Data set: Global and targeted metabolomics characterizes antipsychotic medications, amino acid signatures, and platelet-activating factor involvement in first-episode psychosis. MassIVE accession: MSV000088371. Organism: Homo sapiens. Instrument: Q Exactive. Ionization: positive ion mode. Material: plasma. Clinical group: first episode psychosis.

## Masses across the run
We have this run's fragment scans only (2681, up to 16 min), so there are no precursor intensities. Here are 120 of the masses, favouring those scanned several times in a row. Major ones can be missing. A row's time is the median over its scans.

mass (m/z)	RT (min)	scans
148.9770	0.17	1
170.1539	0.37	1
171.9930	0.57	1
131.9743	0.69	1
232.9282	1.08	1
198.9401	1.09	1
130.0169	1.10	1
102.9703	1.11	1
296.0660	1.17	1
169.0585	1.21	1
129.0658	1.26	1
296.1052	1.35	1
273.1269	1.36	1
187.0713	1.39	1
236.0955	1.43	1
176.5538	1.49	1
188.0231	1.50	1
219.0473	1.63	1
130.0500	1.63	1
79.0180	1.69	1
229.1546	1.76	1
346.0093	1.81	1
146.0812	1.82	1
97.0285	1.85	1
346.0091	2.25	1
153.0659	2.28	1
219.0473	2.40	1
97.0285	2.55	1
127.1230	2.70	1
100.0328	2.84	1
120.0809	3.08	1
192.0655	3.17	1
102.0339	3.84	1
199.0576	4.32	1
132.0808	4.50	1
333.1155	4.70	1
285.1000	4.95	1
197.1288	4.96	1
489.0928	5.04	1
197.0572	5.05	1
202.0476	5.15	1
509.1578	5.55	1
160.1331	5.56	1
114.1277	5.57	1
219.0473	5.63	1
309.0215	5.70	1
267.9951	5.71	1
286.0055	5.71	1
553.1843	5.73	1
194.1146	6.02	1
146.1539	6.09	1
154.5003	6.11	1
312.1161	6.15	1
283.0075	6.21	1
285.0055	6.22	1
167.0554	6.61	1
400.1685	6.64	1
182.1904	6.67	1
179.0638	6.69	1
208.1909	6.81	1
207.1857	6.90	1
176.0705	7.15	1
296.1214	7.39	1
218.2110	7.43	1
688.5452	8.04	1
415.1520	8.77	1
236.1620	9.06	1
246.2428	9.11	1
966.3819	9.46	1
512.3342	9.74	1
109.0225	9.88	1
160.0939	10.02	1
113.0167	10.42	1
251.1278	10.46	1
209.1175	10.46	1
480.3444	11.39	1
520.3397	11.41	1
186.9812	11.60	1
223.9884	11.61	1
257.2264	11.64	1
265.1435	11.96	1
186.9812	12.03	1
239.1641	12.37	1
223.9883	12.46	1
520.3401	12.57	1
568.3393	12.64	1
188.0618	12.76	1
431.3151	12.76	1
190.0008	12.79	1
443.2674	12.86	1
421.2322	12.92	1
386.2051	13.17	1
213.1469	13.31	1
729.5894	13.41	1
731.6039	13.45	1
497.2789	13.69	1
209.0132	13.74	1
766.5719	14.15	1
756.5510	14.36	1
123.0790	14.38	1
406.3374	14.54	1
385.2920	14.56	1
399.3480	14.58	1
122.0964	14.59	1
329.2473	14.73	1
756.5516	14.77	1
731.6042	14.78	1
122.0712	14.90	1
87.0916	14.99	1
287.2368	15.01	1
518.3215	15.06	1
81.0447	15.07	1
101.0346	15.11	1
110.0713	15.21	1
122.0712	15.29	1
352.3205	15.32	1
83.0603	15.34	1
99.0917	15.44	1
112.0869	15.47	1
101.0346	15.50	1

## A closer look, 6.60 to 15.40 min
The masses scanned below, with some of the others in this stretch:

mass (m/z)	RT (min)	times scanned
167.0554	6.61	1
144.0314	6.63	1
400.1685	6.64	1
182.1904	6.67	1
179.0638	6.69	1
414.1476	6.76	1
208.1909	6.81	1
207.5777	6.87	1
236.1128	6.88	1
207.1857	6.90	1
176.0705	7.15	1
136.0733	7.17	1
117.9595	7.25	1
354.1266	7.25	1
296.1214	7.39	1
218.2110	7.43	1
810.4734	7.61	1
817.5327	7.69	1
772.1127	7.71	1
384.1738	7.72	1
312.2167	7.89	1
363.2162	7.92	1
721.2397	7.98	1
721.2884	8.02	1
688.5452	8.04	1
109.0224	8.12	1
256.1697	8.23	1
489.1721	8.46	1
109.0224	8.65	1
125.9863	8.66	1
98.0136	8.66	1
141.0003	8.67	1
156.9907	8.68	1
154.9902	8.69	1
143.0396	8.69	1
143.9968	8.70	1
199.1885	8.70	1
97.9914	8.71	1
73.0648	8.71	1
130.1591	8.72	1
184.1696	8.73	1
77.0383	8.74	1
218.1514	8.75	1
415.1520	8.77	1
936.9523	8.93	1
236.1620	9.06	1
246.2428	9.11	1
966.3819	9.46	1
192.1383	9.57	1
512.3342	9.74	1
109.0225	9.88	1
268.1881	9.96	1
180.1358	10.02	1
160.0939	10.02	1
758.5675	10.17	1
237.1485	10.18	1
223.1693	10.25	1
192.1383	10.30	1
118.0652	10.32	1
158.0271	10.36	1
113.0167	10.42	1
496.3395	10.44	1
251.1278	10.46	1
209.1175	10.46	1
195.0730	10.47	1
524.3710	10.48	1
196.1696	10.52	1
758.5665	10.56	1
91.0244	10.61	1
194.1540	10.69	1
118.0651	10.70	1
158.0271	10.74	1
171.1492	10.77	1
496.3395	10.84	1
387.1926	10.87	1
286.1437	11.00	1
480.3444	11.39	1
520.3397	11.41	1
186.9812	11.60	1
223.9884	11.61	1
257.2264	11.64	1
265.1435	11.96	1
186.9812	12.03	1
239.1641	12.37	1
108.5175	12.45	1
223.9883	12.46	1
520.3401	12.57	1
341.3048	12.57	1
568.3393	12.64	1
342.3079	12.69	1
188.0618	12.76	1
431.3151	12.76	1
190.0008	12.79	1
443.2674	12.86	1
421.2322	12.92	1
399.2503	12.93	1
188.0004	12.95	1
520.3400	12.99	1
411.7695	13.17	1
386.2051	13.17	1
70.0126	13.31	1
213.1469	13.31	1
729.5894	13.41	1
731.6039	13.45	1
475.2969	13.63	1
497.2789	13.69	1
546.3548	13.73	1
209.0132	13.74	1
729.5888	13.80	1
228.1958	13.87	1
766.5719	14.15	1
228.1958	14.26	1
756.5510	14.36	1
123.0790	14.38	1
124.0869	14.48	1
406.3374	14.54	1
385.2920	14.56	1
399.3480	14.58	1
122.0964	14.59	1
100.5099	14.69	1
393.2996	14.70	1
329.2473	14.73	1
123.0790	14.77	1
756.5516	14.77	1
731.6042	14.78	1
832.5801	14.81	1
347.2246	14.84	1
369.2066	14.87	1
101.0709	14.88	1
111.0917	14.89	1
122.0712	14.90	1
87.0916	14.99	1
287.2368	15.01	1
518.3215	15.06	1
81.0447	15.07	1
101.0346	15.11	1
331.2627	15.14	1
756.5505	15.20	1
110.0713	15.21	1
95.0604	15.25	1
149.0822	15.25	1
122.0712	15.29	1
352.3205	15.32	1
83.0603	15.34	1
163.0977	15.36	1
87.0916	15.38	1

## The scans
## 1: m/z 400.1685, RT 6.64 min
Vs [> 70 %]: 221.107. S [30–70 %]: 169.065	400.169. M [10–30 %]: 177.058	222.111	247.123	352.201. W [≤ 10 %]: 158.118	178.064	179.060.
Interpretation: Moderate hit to Quetiapine Sulfoxide, O=S1c2ccccc2N=C(N2CCN(CCOCCO)CC2)c2ccccc21; C21H25N3O3S as [M+H]+. The formula is firmer than the structure. Compound class: Benzothiazepines.
Peaks: m/z 158.118 C8H16NO2+; m/z 177.058 C7H13O3S+; m/z 221.107 C15H13N2+ loss of C6H13NO3S; m/z 247.123 C17H15N2+ loss of C4H11NO3S; m/z 352.201 C21H26N3O2+ loss of OS; m/z 400.169 precursor

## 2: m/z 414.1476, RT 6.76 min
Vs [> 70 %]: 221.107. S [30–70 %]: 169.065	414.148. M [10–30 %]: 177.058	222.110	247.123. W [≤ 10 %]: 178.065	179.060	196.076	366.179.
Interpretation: Likely formula C21H23N3O4S ([M+H]+, ion C21H24N3O4S+). Likely class: Benzothiazepines.
Peaks: m/z 177.058 C7H13O3S+; m/z 179.060 C12H7N2+; m/z 221.107 C15H13N2+ loss of C6H11NO4S; m/z 247.123 C17H15N2+ loss of C4H9NO4S; m/z 414.148 precursor
Candidates for C21H23N3O4S [M+H]+, with the chance of each: O=C(O)COCCN1CCN(C2=Nc3ccccc3S(=O)c3ccccc32)CC1 (in silico) 17%; other 83%

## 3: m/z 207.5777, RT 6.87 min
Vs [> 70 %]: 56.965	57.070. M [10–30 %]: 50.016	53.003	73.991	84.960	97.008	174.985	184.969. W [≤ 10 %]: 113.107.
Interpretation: Not annotated.

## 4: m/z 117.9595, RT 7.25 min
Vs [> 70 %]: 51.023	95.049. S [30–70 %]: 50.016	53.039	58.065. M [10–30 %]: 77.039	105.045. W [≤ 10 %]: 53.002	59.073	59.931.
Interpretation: Not annotated.

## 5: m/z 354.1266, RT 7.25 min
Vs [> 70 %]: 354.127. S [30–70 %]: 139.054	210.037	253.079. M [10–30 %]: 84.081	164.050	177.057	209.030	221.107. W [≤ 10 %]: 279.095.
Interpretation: Likely formula C19H19N3O2S ([M+H]+, ion C19H20N3O2S+). Likely class: Benzothiazepines.
Peaks: m/z 84.081 C5H10N+; m/z 209.030 C13H7NS+•; m/z 210.037 C13H8NS+ loss of C6H12N2O2; m/z 221.107 C15H13N2+ loss of C4H7NO2S; m/z 253.079 C15H13N2S+ loss of C4H7NO2; m/z 279.095 C17H15N2S+ loss of C2H5NO2; m/z 354.127 precursor
Candidates for C19H19N3O2S [M+H]+, with the chance of each: O=C(O)CN1CCN(C2=Nc3ccccc3Sc3ccccc32)CC1 (in silico) 19%; other 81%

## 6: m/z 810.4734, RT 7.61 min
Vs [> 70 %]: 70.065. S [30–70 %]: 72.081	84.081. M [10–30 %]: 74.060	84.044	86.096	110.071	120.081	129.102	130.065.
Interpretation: Low-mass fragments fit 130.065 C9H8N+, 129.102 C6H13N2O+, 120.081 C8H10N+, 110.071 C5H8N3+, 86.096 C5H12N+, 84.081 C5H10N+, 84.044 C4H6NO+, 74.060 C3H8NO+, 72.081 C4H10N+, 70.065 C4H8N+. Often a marker: 120.081 (phenylalanine immonium), 110.071 (histidine immonium), 86.096 (leucine or isoleucine immonium); isomers are possible.

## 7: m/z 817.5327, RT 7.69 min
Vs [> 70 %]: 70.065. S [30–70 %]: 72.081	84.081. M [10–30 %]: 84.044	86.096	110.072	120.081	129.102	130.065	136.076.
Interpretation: Low-mass fragments fit 136.076 C8H10NO+, 130.065 C9H8N+, 129.102 C6H13N2O+, 120.081 C8H10N+, 86.096 C5H12N+, 84.081 C5H10N+, 84.044 C4H6NO+, 72.081 C4H10N+, 70.065 C4H8N+. Often a marker: 120.081 (phenylalanine immonium), 86.096 (leucine or isoleucine immonium), 84.081 (lysine or pipecolate immonium); isomers are possible.

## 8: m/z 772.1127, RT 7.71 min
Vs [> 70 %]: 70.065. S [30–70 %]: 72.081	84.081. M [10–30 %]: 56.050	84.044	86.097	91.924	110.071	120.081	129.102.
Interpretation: Low-mass fragments fit 129.102 C6H13N2O+, 120.081 C8H10N+, 110.071 C5H8N3+, 86.097 C5H12N+, 84.081 C5H10N+, 84.044 C4H6NO+, 72.081 C4H10N+, 70.065 C4H8N+, 56.050 C3H6N+. Often a marker: 120.081 (phenylalanine immonium), 110.071 (histidine immonium), 86.097 (leucine or isoleucine immonium); isomers are possible.

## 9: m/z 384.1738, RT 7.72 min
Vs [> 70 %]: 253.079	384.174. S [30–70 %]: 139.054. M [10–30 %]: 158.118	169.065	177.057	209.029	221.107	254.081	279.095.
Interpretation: [M+H]+ of C21H25N3O2S. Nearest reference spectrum Quetiapine, OCCOCCN1CCN(C2=Nc3ccccc3Sc3ccccc32)CC1; the fit is partial, so an isomer is as likely. Class: Organoheterocyclic compounds / Benzothiazepines.
Peaks: m/z 158.118 C8H16NO2+; m/z 209.029 C13H7NS+•; m/z 221.107 C15H13N2+ loss of C6H13NO2S; m/z 253.079 C15H13N2S+ loss of C6H13NO2; m/z 279.095 C17H15N2S+ loss of C4H11NO2; m/z 384.174 precursor

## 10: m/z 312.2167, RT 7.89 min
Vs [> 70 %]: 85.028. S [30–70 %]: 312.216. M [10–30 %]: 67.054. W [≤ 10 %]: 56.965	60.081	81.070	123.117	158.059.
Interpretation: The ion is C17H30NO4+. Likely class: Fatty Acyls.
Peaks: m/z 60.081 C3H10N+; m/z 67.054 C5H7+; m/z 81.070 C6H9+; m/z 85.028 C4H5O2+; m/z 123.117 C9H15+ loss of C8H15NO4; m/z 158.059 C10H8NO+; m/z 312.216 precursor

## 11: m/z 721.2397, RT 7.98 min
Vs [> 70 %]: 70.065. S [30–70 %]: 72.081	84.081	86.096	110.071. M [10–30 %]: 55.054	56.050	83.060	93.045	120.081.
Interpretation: Low-mass fragments fit 120.081 C8H10N+, 110.071 C5H8N3+, 93.045 C5H5N2+, 86.096 C5H12N+, 84.081 C5H10N+, 83.060 C4H7N2+, 72.081 C4H10N+, 70.065 C4H8N+, 56.050 C3H6N+, 55.054 C4H7+. Often a marker: 120.081 (phenylalanine immonium), 110.071 (histidine immonium), 86.096 (leucine or isoleucine immonium); isomers are possible.

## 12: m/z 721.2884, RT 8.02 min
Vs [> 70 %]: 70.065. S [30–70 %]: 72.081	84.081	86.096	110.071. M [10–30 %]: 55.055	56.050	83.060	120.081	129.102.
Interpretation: Low-mass fragments fit 129.102 C6H13N2O+, 120.081 C8H10N+, 110.071 C5H8N3+, 86.096 C5H12N+, 84.081 C5H10N+, 83.060 C4H7N2+, 72.081 C4H10N+, 70.065 C4H8N+, 56.050 C3H6N+, 55.055 C4H7+. Often a marker: 120.081 (phenylalanine immonium), 110.071 (histidine immonium), 86.096 (leucine or isoleucine immonium); isomers are possible. Ranked ion formulas (unconfirmed): C28H45N6O16+, score 0.10.

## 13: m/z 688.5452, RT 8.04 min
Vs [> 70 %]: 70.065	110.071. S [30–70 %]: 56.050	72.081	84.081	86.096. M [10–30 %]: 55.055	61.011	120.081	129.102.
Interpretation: Low-mass fragments fit 129.102 C6H13N2O+, 120.081 C8H10N+, 110.071 C5H8N3+, 86.096 C5H12N+, 84.081 C5H10N+, 72.081 C4H10N+, 70.065 C4H8N+, 56.050 C3H6N+, 55.055 C4H7+. Often a marker: 120.081 (phenylalanine immonium), 110.071 (histidine immonium), 86.096 (leucine or isoleucine immonium); isomers are possible.

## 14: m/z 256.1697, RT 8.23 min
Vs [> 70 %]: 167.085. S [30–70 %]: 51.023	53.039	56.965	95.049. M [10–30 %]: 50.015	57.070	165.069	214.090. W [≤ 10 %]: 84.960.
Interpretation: The ion is C17H22NO+. Likely class: Benzene and substituted derivatives.
Peaks: m/z 50.015 C4H2+•; m/z 51.023 C4H3+; m/z 53.039 C4H5+; m/z 57.070 C4H9+ loss of C13H13NO; m/z 95.049 C6H7O+ loss of C11H15N; m/z 167.085 C13H11+ loss of C4H11NO

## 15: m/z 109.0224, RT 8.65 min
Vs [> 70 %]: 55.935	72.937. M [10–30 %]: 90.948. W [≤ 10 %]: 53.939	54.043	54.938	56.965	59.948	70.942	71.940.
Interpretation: Reads as inorganic or metal-containing ion.

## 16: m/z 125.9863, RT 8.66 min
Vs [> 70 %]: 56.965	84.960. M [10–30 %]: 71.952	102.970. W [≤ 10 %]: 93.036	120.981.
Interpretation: Reads as inorganic or metal-containing ion.

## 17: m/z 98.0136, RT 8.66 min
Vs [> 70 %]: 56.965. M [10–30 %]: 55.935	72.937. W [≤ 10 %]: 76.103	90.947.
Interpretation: Reads as inorganic or metal-containing ion.

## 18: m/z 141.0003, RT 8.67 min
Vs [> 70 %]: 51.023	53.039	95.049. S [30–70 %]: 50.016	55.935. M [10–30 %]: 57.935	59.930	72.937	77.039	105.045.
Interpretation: The ion is C6H5O2S+. Likely class: Benzene and substituted derivatives.
Peaks: m/z 50.016 C4H2+•; m/z 51.023 C4H3+ loss of C2H2O2S; m/z 53.039 C4H5+ loss of C2O2S; m/z 77.039 C6H5+ loss of O2S

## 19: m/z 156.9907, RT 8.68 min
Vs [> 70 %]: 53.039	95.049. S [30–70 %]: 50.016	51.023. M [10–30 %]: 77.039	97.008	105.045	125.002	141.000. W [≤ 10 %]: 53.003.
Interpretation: Unassigned.

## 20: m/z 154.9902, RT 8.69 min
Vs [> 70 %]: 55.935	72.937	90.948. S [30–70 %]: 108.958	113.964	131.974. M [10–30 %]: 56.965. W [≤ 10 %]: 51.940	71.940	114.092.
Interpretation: Reads as inorganic or metal-containing ion.

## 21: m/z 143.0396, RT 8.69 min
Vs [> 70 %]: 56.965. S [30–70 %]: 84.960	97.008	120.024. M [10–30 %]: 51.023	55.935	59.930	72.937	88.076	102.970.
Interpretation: Not annotated.

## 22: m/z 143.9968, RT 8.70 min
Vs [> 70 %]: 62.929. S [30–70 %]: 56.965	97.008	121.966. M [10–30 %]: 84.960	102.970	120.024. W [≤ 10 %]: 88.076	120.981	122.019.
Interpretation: Reads as inorganic or metal-containing ion.

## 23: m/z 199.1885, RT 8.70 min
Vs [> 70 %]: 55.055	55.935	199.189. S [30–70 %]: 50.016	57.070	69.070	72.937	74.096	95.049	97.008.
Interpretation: Likely formula C12H23NO ([M+H]+, ion C12H24NO+). What was isolated is the M+1 isotope of that ion.

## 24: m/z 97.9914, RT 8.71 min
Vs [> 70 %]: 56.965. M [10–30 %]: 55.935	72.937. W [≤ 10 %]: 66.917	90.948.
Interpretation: Reads as inorganic or metal-containing ion.

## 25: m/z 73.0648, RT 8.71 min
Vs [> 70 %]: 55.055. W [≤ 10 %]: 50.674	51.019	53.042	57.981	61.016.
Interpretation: Likely formula C4H8O ([M+H]+, ion C4H9O+). A better scan would help confirm this.
Peaks: m/z 55.055 C4H7+ loss of H2O
Candidates for C4H8O [M+H]+, with the chance of each: Tetrahydrofuran, C1CCOC1 31%; Butanone, CCC(C)=O 7%; 2-methylpropanal, CC(C)C=O 5%; Cyclobutanol, OC1CCC1 3%; other 54%

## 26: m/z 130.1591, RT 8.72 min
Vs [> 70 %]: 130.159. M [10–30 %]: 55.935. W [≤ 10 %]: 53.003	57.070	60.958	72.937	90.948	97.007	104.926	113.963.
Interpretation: Tentative composition C8H20N+.

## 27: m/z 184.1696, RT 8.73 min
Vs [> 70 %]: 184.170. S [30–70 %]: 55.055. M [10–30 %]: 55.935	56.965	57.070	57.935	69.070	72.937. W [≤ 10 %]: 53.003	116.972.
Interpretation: Likely formula C11H21NO ([M+H]+, ion C11H22NO+).

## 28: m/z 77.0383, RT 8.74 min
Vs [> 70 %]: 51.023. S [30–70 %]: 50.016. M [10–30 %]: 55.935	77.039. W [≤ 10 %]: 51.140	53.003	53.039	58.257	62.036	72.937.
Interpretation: Tentative composition C6H5+.
Peaks: m/z 50.016 C4H2+•; m/z 51.023 C4H3+ loss of C2H2; m/z 77.039 precursor
Candidates for C6H6O [M+H-H2O]+, with the chance of each: Phenol, Oc1ccccc1 40%; other 60%

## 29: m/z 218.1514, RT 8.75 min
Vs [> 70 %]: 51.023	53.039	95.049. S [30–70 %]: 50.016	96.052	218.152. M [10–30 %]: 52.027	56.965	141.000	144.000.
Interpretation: Likely formula C12H21NO ([M+Na]+, ion C12H21NNaO+). This ion alone may not settle the call.
Peaks: m/z 50.016 C4H2+•; m/z 51.023 C4H3+ loss of C8H18NNaO; m/z 53.039 C4H5+ loss of C8H16NNaO; m/z 95.049 C6H7O+ loss of C6H14NNa; m/z 218.152 precursor

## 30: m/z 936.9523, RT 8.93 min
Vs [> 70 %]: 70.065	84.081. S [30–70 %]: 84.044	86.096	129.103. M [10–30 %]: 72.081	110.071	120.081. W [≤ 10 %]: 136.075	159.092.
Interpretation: Low-mass fragments fit 159.092 C10H11N2+, 129.103 C6H13N2O+, 120.081 C8H10N+, 86.096 C5H12N+, 84.081 C5H10N+, 84.044 C4H6NO+, 72.081 C4H10N+, 70.065 C4H8N+. Often a marker: 120.081 (phenylalanine immonium), 86.096 (leucine or isoleucine immonium), 84.081 (lysine or pipecolate immonium); isomers are possible.

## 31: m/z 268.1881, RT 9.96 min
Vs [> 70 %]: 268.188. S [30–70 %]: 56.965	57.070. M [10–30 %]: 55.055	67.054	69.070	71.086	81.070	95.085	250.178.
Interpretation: Mass differences fit H2O to 250.178. Low-mass fragments fit 71.086 C5H11+, 69.070 C5H9+, 67.054 C5H7+, 57.070 C4H9+, 55.055 C4H7+.

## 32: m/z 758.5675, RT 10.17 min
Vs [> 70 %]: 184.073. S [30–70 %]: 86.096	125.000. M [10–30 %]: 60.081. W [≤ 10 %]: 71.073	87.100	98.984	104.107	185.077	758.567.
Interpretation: PC 34:2, C42H80NO8P, [M+H]+; phosphatidylcholine by its class-specific fragments. Sum composition; the individual chains are not resolved.
Peaks: m/z 60.081 C3H10N+; m/z 86.096 C5H12N+; m/z 98.984 H4O4P+; m/z 125.000 C2H6O4P+; m/z 184.073 C5H15NO4P+; m/z 758.567 precursor

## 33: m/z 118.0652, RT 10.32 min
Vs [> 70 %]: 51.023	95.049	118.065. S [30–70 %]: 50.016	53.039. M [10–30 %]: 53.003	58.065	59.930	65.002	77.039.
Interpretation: The ion is C8H8N+.
Peaks: m/z 50.016 C4H2+•; m/z 51.023 C4H3+ loss of C4H5N; m/z 53.039 C4H5+ loss of C4H3N; m/z 77.039 C6H5+ loss of C2H3N; m/z 118.065 precursor

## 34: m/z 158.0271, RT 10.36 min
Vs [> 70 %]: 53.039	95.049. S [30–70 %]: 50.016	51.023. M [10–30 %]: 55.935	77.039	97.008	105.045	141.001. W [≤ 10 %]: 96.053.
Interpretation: Tentative: Benzenesulfonamide (C6H7NO2S, [M+H]+), c1ccccc1S(=N)(=O)O, or a close isomer.
Peaks: m/z 50.016 C4H2+•; m/z 51.023 C4H3+ loss of C2H5NO2S; m/z 53.039 C4H5+ loss of C2H3NO2S; m/z 77.039 C6H5+ loss of H3NO2S; m/z 95.049 C6H7O+ loss of HNOS

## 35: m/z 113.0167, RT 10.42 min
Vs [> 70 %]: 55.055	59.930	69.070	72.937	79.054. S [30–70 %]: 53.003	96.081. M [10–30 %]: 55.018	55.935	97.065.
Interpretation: Unassigned.

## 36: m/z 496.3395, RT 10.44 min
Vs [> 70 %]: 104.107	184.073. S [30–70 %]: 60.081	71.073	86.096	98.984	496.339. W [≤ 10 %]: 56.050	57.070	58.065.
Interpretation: lysophosphatidylcholine; LPC 16:0; C24H50NO7P; [M+H]+.
Peaks: m/z 56.050 C3H6N+; m/z 57.070 C4H9+; m/z 58.065 C3H8N+; m/z 60.081 C3H10N+; m/z 86.096 C5H12N+; m/z 98.984 H4O4P+; m/z 104.107 C5H14NO+; m/z 184.073 C5H15NO4P+; m/z 496.339 precursor

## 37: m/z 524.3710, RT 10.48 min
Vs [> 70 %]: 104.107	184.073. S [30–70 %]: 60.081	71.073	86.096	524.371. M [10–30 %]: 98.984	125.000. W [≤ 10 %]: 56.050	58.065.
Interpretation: lysophosphatidylcholine; LPC 18:0; C26H54NO7P; [M+H]+.
Peaks: m/z 56.050 C3H6N+; m/z 58.065 C3H8N+; m/z 60.081 C3H10N+; m/z 86.096 C5H12N+; m/z 98.984 H4O4P+; m/z 104.107 C5H14NO+; m/z 125.000 C2H6O4P+; m/z 184.073 C5H15NO4P+; m/z 524.371 precursor

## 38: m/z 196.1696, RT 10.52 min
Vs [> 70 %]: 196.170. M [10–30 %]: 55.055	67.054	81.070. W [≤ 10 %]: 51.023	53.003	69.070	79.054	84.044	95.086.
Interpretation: Likely formula C12H21NO ([M+H]+, ion C12H22NO+).
Peaks: m/z 51.023 C4H3+ loss of C8H19NO; m/z 53.003 C3HO+ loss of C9H21N; m/z 55.055 C4H7+ loss of C8H15NO; m/z 67.054 C5H7+ loss of C7H15NO; m/z 69.070 C5H9+ loss of C7H13NO; m/z 79.054 C6H7+ loss of C6H15NO; m/z 81.070 C6H9+ loss of C6H13NO; m/z 84.044 C4H6NO+ loss of C8H16; m/z 95.086 C7H11+ loss of C5H11NO; m/z 196.170 precursor
Candidates for C12H21NO [M+H]+, with the chance of each: 5-[(E)-oct-1-enyl]pyrrolidin-2-one, CCCCCCC=CC1CCC(=O)N1 16%; other 84%

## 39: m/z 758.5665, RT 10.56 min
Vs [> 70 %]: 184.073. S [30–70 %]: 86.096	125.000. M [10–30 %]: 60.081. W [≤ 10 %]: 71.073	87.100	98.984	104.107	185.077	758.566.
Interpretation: [M+H]+ of PC 34:2, C42H80NO8P (rule-based lipid annotation). Sum composition; the individual chains are not resolved.
Peaks: m/z 60.081 C3H10N+; m/z 86.096 C5H12N+; m/z 98.984 H4O4P+; m/z 125.000 C2H6O4P+; m/z 184.073 C5H15NO4P+; m/z 758.566 precursor

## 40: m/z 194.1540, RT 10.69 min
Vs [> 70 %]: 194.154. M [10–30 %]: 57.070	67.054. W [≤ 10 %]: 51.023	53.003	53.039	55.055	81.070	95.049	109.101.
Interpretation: Tentative composition C12H20NO+.
Peaks: m/z 51.023 C4H3+ loss of C8H17NO; m/z 53.003 C3HO+ loss of C9H19N; m/z 53.039 C4H5+ loss of C8H15NO; m/z 55.055 C4H7+ loss of C8H13NO; m/z 57.070 C4H9+ loss of C8H11NO; m/z 67.054 C5H7+ loss of C7H13NO; m/z 81.070 C6H9+ loss of C6H11NO; m/z 95.049 C6H7O+ loss of C6H13N; m/z 109.101 C8H13+ loss of C4H7NO; m/z 194.154 precursor

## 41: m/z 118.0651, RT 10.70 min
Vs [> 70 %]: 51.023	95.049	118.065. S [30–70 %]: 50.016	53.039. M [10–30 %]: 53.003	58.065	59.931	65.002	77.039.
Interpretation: The ion is C8H8N+.
Peaks: m/z 50.016 C4H2+•; m/z 51.023 C4H3+ loss of C4H5N; m/z 53.039 C4H5+ loss of C4H3N; m/z 77.039 C6H5+ loss of C2H3N; m/z 118.065 precursor

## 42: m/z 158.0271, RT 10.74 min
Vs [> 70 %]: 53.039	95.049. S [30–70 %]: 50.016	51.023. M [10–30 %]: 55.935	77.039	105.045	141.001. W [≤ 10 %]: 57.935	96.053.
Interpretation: Level 3: C6H7NO2S | [M+H]+ | Benzenesulfonamide or isomer | N=S(=O)(O)c1ccccc1.
Peaks: m/z 50.016 C4H2+•; m/z 51.023 C4H3+ loss of C2H5NO2S; m/z 53.039 C4H5+ loss of C2H3NO2S; m/z 77.039 C6H5+ loss of H3NO2S; m/z 95.049 C6H7O+ loss of HNOS

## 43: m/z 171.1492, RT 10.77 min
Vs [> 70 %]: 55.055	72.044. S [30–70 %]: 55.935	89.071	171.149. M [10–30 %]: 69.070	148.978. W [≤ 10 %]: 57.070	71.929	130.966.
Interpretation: Likely formula C9H18N2O ([M+H]+, ion C9H19N2O+).
Peaks: m/z 55.055 C4H7+ loss of C5H12N2O; m/z 57.070 C4H9+ loss of C5H10N2O; m/z 69.070 C5H9+ loss of C4H10N2O; m/z 72.044 C3H6NO+ loss of C6H13N; m/z 89.071 C3H9N2O+ loss of C6H10; m/z 171.149 precursor
Candidates for C9H18N2O [M+H]+, with the chance of each: 3-Cyclohexyl-1,1-dimethylurea, CN(C)C(=O)NC1CCCCC1 30%; N,N,4,4,6-pentamethyl-5,6-dihydro-1,3-oxazin-2-amine, CC1CC(C)(C)N=C(N(C)C)O1 3%; other 67%

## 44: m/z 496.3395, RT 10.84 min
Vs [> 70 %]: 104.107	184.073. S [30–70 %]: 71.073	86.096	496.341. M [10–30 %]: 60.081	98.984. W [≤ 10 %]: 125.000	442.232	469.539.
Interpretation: Fragments are those of a lysophosphatidylcholine. Mass fits LPC 16:0, C24H50NO7P, as [M+H]+. The spectrum gives chain length, not branching or attachment site.
Peaks: m/z 60.081 C3H10N+; m/z 86.096 C5H12N+; m/z 98.984 H4O4P+; m/z 104.107 C5H14NO+; m/z 125.000 C2H6O4P+; m/z 184.073 C5H15NO4P+; m/z 496.341 precursor

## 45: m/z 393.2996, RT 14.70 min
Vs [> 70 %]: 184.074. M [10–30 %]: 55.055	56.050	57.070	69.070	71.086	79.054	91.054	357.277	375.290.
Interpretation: Precursor ion composition C24H41O4+; no structure assigned.
Peaks: m/z 55.055 C4H7+; m/z 57.070 C4H9+; m/z 69.070 C5H9+; m/z 71.086 C5H11+; m/z 79.054 C6H7+; m/z 91.054 C7H7+; m/z 357.277 C24H37O2+ loss of 2 H2O; m/z 375.290 C24H39O3+ loss of H2O

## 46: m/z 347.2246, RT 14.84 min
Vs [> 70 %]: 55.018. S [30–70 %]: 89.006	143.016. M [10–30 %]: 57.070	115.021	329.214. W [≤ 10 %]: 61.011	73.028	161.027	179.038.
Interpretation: [M+H]+ of C18H34O4S; a weak lead is 3-(3-dodecoxy-3-oxopropyl)sulfanylpropanoic acid, CCCCCCCCCCCCOC(=O)CCSCCC(=O)O or something close to it. Likely class: Carboxylic acids and derivatives.
Peaks: m/z 55.018 C3H3O+; m/z 57.070 C4H9+; m/z 61.011 C2H5S+; m/z 73.028 C3H5O2+; m/z 89.006 C3H5OS+; m/z 115.021 C5H7OS+; m/z 143.016 C6H7O2S+; m/z 161.027 C6H9O3S+ loss of C12H26O; m/z 179.038 C6H11O4S+ loss of C12H24; m/z 329.214 C18H33O3S+ loss of H2O

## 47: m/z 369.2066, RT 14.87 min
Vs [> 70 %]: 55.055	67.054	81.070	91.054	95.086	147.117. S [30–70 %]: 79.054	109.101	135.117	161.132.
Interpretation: Elutes with scan 46, and the two masses fit one molecule, C18H34O4S, as [M+H]+ there and [M+Na]+ here. [M+Na]+ of C18H34O4S; a weak lead is 3-(3-dodecoxy-3-oxopropyl)sulfanylpropanoic acid, CCCCCCCCCCCCOC(=O)CCSCCC(=O)O or something close to it. This ion alone may not settle the call.
Peaks: m/z 55.055 C4H7+; m/z 67.054 C5H7+; m/z 79.054 C6H7+; m/z 81.070 C6H9+; m/z 91.054 C7H7+; m/z 95.086 C7H11+; m/z 109.101 C8H13+; m/z 135.117 C10H15+; m/z 147.117 C11H15+; m/z 161.132 C12H17+

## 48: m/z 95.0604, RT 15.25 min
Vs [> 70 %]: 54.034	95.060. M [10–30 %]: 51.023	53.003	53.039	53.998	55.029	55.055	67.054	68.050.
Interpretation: The ion is C5H7N2+. A better scan would help confirm this.
Peaks: m/z 51.023 C4H3+ loss of CH4N2; m/z 53.039 C4H5+ loss of CH2N2; m/z 54.034 C3H4N+ loss of C2H3N; m/z 55.029 C2H3N2+ loss of C3H4; m/z 55.055 C4H7+ loss of CN2; m/z 68.050 C4H6N+ loss of HCN; m/z 95.060 precursor

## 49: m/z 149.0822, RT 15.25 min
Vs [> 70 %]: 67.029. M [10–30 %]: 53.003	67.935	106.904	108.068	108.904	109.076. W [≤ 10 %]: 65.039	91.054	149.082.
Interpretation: Likely formula C7H8N4 ([M+H]+, ion C7H9N4+).
Peaks: m/z 65.039 C5H5+ loss of C2H4N4; m/z 67.029 C3H3N2+ loss of C4H6N2; m/z 108.068 C6H8N2+•; m/z 109.076 C6H9N2+ loss of CN2; m/z 149.082 precursor
Candidates for C7H8N4 [M+H]+, with the chance of each: (2,6-dimethylpyrimidin-4-yl)cyanamide, Cc1cc(NC#N)nc(C)n1 39%; (4,6-Dimethylpyrimidin-2-yl)cyanamide, Cc1cc(C)nc(NC#N)n1 28%; 5,7-dimethyl-[1,2,4]triazolo[1,5-a]pyrimidine, Cc1cc(C)n2ncnc2n1 6%; other 27%

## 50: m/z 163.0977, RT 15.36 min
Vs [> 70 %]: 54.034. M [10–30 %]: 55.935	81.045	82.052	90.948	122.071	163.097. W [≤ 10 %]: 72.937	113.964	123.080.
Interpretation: The ion is C8H11N4+.
Peaks: m/z 54.034 C3H4N+ loss of C5H7N3; m/z 81.045 C4H5N2+ loss of C4H6N2; m/z 122.071 C6H8N3+ loss of C2H3N; m/z 163.097 precursor

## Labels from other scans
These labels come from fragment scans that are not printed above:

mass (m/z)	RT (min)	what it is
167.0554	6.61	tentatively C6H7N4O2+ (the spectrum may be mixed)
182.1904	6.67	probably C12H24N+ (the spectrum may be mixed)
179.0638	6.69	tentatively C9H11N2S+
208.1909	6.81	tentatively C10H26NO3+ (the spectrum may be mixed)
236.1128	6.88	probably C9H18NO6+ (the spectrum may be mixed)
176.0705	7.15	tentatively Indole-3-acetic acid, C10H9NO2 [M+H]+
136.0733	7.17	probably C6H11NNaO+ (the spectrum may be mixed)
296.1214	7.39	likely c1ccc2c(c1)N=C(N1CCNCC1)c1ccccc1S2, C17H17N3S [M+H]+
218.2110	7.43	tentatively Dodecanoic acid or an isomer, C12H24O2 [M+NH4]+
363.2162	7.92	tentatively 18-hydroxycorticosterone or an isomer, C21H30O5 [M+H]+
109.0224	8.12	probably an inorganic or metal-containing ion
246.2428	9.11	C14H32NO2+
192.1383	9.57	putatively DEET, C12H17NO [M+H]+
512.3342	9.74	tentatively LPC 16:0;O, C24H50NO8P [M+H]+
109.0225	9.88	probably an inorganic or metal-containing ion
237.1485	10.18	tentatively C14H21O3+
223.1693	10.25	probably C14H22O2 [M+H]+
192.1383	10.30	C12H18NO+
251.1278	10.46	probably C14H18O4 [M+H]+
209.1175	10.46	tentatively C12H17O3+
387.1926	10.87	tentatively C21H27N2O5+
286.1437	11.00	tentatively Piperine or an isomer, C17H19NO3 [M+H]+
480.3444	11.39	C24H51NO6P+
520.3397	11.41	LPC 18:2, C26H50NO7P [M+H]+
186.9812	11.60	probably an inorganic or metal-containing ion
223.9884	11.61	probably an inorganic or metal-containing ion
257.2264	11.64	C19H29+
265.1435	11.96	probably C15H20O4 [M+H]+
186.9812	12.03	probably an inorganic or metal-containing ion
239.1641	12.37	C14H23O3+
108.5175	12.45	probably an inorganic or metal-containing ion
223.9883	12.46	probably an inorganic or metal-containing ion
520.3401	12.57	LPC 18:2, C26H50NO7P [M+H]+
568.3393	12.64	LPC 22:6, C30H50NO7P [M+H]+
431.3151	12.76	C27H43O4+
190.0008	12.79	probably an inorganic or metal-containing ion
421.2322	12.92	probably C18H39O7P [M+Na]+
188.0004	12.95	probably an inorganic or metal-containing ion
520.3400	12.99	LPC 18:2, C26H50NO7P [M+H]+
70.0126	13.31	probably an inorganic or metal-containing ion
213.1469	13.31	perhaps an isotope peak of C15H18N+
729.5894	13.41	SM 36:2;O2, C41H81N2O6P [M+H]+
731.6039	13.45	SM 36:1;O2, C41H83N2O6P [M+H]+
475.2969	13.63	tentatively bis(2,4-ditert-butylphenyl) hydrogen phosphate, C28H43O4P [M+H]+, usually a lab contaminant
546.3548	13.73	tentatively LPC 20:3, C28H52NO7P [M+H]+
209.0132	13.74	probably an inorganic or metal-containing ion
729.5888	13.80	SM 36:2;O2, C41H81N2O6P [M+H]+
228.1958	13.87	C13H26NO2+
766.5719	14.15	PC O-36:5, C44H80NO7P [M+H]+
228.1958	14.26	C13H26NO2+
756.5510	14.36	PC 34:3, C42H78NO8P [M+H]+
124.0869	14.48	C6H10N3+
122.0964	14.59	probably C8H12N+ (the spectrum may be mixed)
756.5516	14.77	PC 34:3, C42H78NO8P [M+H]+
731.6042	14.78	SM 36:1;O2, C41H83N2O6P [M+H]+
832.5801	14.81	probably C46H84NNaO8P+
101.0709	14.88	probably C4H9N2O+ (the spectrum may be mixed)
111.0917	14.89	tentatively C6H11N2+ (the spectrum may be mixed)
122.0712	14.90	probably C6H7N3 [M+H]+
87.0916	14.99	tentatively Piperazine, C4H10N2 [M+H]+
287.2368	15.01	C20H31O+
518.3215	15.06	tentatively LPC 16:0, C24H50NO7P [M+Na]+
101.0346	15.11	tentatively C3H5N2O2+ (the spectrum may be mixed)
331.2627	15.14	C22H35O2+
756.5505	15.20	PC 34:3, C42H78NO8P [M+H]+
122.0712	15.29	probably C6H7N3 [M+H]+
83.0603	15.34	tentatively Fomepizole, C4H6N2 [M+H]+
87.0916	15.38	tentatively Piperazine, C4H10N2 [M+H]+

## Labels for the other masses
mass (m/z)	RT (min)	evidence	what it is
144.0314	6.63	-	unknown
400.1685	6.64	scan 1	tentatively Quetiapine Sulfoxide or an isomer, C21H25N3O3S [M+H]+
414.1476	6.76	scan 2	probably C21H23N3O4S [M+H]+
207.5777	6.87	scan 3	unknown
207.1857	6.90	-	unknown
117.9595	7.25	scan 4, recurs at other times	unknown (perhaps background, or a peak's tail)
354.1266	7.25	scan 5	probably C19H19N3O2S [M+H]+
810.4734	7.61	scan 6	unknown
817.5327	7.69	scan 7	unknown
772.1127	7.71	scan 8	unknown
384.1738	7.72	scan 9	tentatively Quetiapine or an isomer, C21H25N3O2S [M+H]+
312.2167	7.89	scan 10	C17H30NO4+
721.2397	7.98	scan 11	unknown
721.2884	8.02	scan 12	unknown
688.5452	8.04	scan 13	unknown
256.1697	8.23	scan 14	C17H22NO+
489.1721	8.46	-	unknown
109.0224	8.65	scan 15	probably an inorganic or metal-containing ion
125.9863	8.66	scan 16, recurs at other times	probably an inorganic or metal-containing ion (perhaps background, or a peak's tail)
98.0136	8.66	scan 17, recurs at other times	probably an inorganic or metal-containing ion (perhaps background, or a peak's tail)
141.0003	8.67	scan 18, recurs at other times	C6H5O2S+ (perhaps background, or a peak's tail)
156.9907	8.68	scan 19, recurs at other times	unknown (perhaps background, or a peak's tail)
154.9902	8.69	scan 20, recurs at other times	probably an inorganic or metal-containing ion (perhaps background, or a peak's tail)
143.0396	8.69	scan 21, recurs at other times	unknown (perhaps background, or a peak's tail)
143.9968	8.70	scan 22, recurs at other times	probably an inorganic or metal-containing ion (perhaps background, or a peak's tail)
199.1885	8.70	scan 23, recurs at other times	perhaps an isotope peak of C12H24NO+ (perhaps background, or a peak's tail)
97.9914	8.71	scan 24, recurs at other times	probably an inorganic or metal-containing ion (perhaps background, or a peak's tail)
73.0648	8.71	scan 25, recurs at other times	probably C4H8O [M+H]+ (perhaps background, or a peak's tail)
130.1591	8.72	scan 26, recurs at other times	tentatively C8H20N+ (perhaps background, or a peak's tail)
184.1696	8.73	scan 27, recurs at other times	probably C11H21NO [M+H]+ (perhaps background, or a peak's tail)
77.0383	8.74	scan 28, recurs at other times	tentatively C6H5+ (perhaps background, or a peak's tail)
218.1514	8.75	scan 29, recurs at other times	probably C12H21NO [M+Na]+ (perhaps background, or a peak's tail)
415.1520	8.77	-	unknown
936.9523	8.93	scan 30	unknown
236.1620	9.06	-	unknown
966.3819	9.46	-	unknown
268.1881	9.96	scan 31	unknown
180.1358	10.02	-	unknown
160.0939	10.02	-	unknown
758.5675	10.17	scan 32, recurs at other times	PC 34:2, C42H80NO8P [M+H]+ (perhaps background, or a peak's tail)
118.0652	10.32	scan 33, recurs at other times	C8H8N+ (perhaps background, or a peak's tail)
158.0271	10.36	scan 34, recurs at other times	tentatively Benzenesulfonamide or an isomer, C6H7NO2S [M+H]+ (perhaps background, or a peak's tail)
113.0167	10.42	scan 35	unknown
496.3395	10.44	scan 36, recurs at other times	LPC 16:0, C24H50NO7P [M+H]+ (perhaps background, or a peak's tail)
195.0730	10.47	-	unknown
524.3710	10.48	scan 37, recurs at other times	LPC 18:0, C26H54NO7P [M+H]+ (perhaps background, or a peak's tail)
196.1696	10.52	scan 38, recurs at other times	probably C12H21NO [M+H]+ (perhaps background, or a peak's tail)
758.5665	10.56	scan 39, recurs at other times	PC 34:2, C42H80NO8P [M+H]+ (perhaps background, or a peak's tail)
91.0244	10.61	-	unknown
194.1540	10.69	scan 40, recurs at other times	tentatively C12H20NO+ (perhaps background, or a peak's tail)
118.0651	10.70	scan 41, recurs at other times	C8H8N+ (perhaps background, or a peak's tail)
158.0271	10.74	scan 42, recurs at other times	tentatively Benzenesulfonamide or an isomer, C6H7NO2S [M+H]+ (perhaps background, or a peak's tail)
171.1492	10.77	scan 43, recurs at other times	probably C9H18N2O [M+H]+ (perhaps background, or a peak's tail)
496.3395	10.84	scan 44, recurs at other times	LPC 16:0, C24H50NO7P [M+H]+ (perhaps background, or a peak's tail)
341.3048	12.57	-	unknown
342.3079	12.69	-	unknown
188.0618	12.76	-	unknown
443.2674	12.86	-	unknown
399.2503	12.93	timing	probably [M+H]+ of the molecule that gives 421.2322 (C18H39O7P)
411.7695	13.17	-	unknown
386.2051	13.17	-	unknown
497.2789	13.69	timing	probably [M+Na]+ of the molecule that gives 475.2969 (C28H43O4P), usually a lab contaminant
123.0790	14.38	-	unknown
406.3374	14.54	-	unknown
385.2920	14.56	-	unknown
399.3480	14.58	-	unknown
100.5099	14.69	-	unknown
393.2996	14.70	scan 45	C24H41O4+
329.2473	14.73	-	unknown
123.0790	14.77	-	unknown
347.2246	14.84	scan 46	tentatively 3-(3-dodecoxy-3-oxopropyl)sulfanylpropanoic acid or an isomer, C18H34O4S [M+H]+, usually a lab contaminant
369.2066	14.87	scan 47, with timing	probably [M+Na]+ of the molecule that gives 347.2246 (C18H34O4S), usually a lab contaminant
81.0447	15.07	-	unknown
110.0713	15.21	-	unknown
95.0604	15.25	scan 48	probably C5H7N2+
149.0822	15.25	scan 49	probably C7H8N4 [M+H]+
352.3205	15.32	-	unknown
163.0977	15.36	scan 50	C8H11N4+

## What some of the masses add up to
- At 12.92 min, 2 masses probably come from one molecule, C18H39O7P: 421.2322 [M+Na]+ and 399.2503 [M+H]+.
- At 13.63 min, 2 masses probably come from one molecule, tentatively bis(2,4-ditert-butylphenyl) hydrogen phosphate (C28H43O4P), usually a lab contaminant: 475.2969 [M+H]+ and 497.2789 [M+Na]+.
- At 14.84 min, 2 masses probably come from one molecule, tentatively 3-(3-dodecoxy-3-oxopropyl)sulfanylpropanoic acid or an isomer (C18H34O4S), usually a lab contaminant: 347.2246 [M+H]+ and 369.2066 [M+Na]+.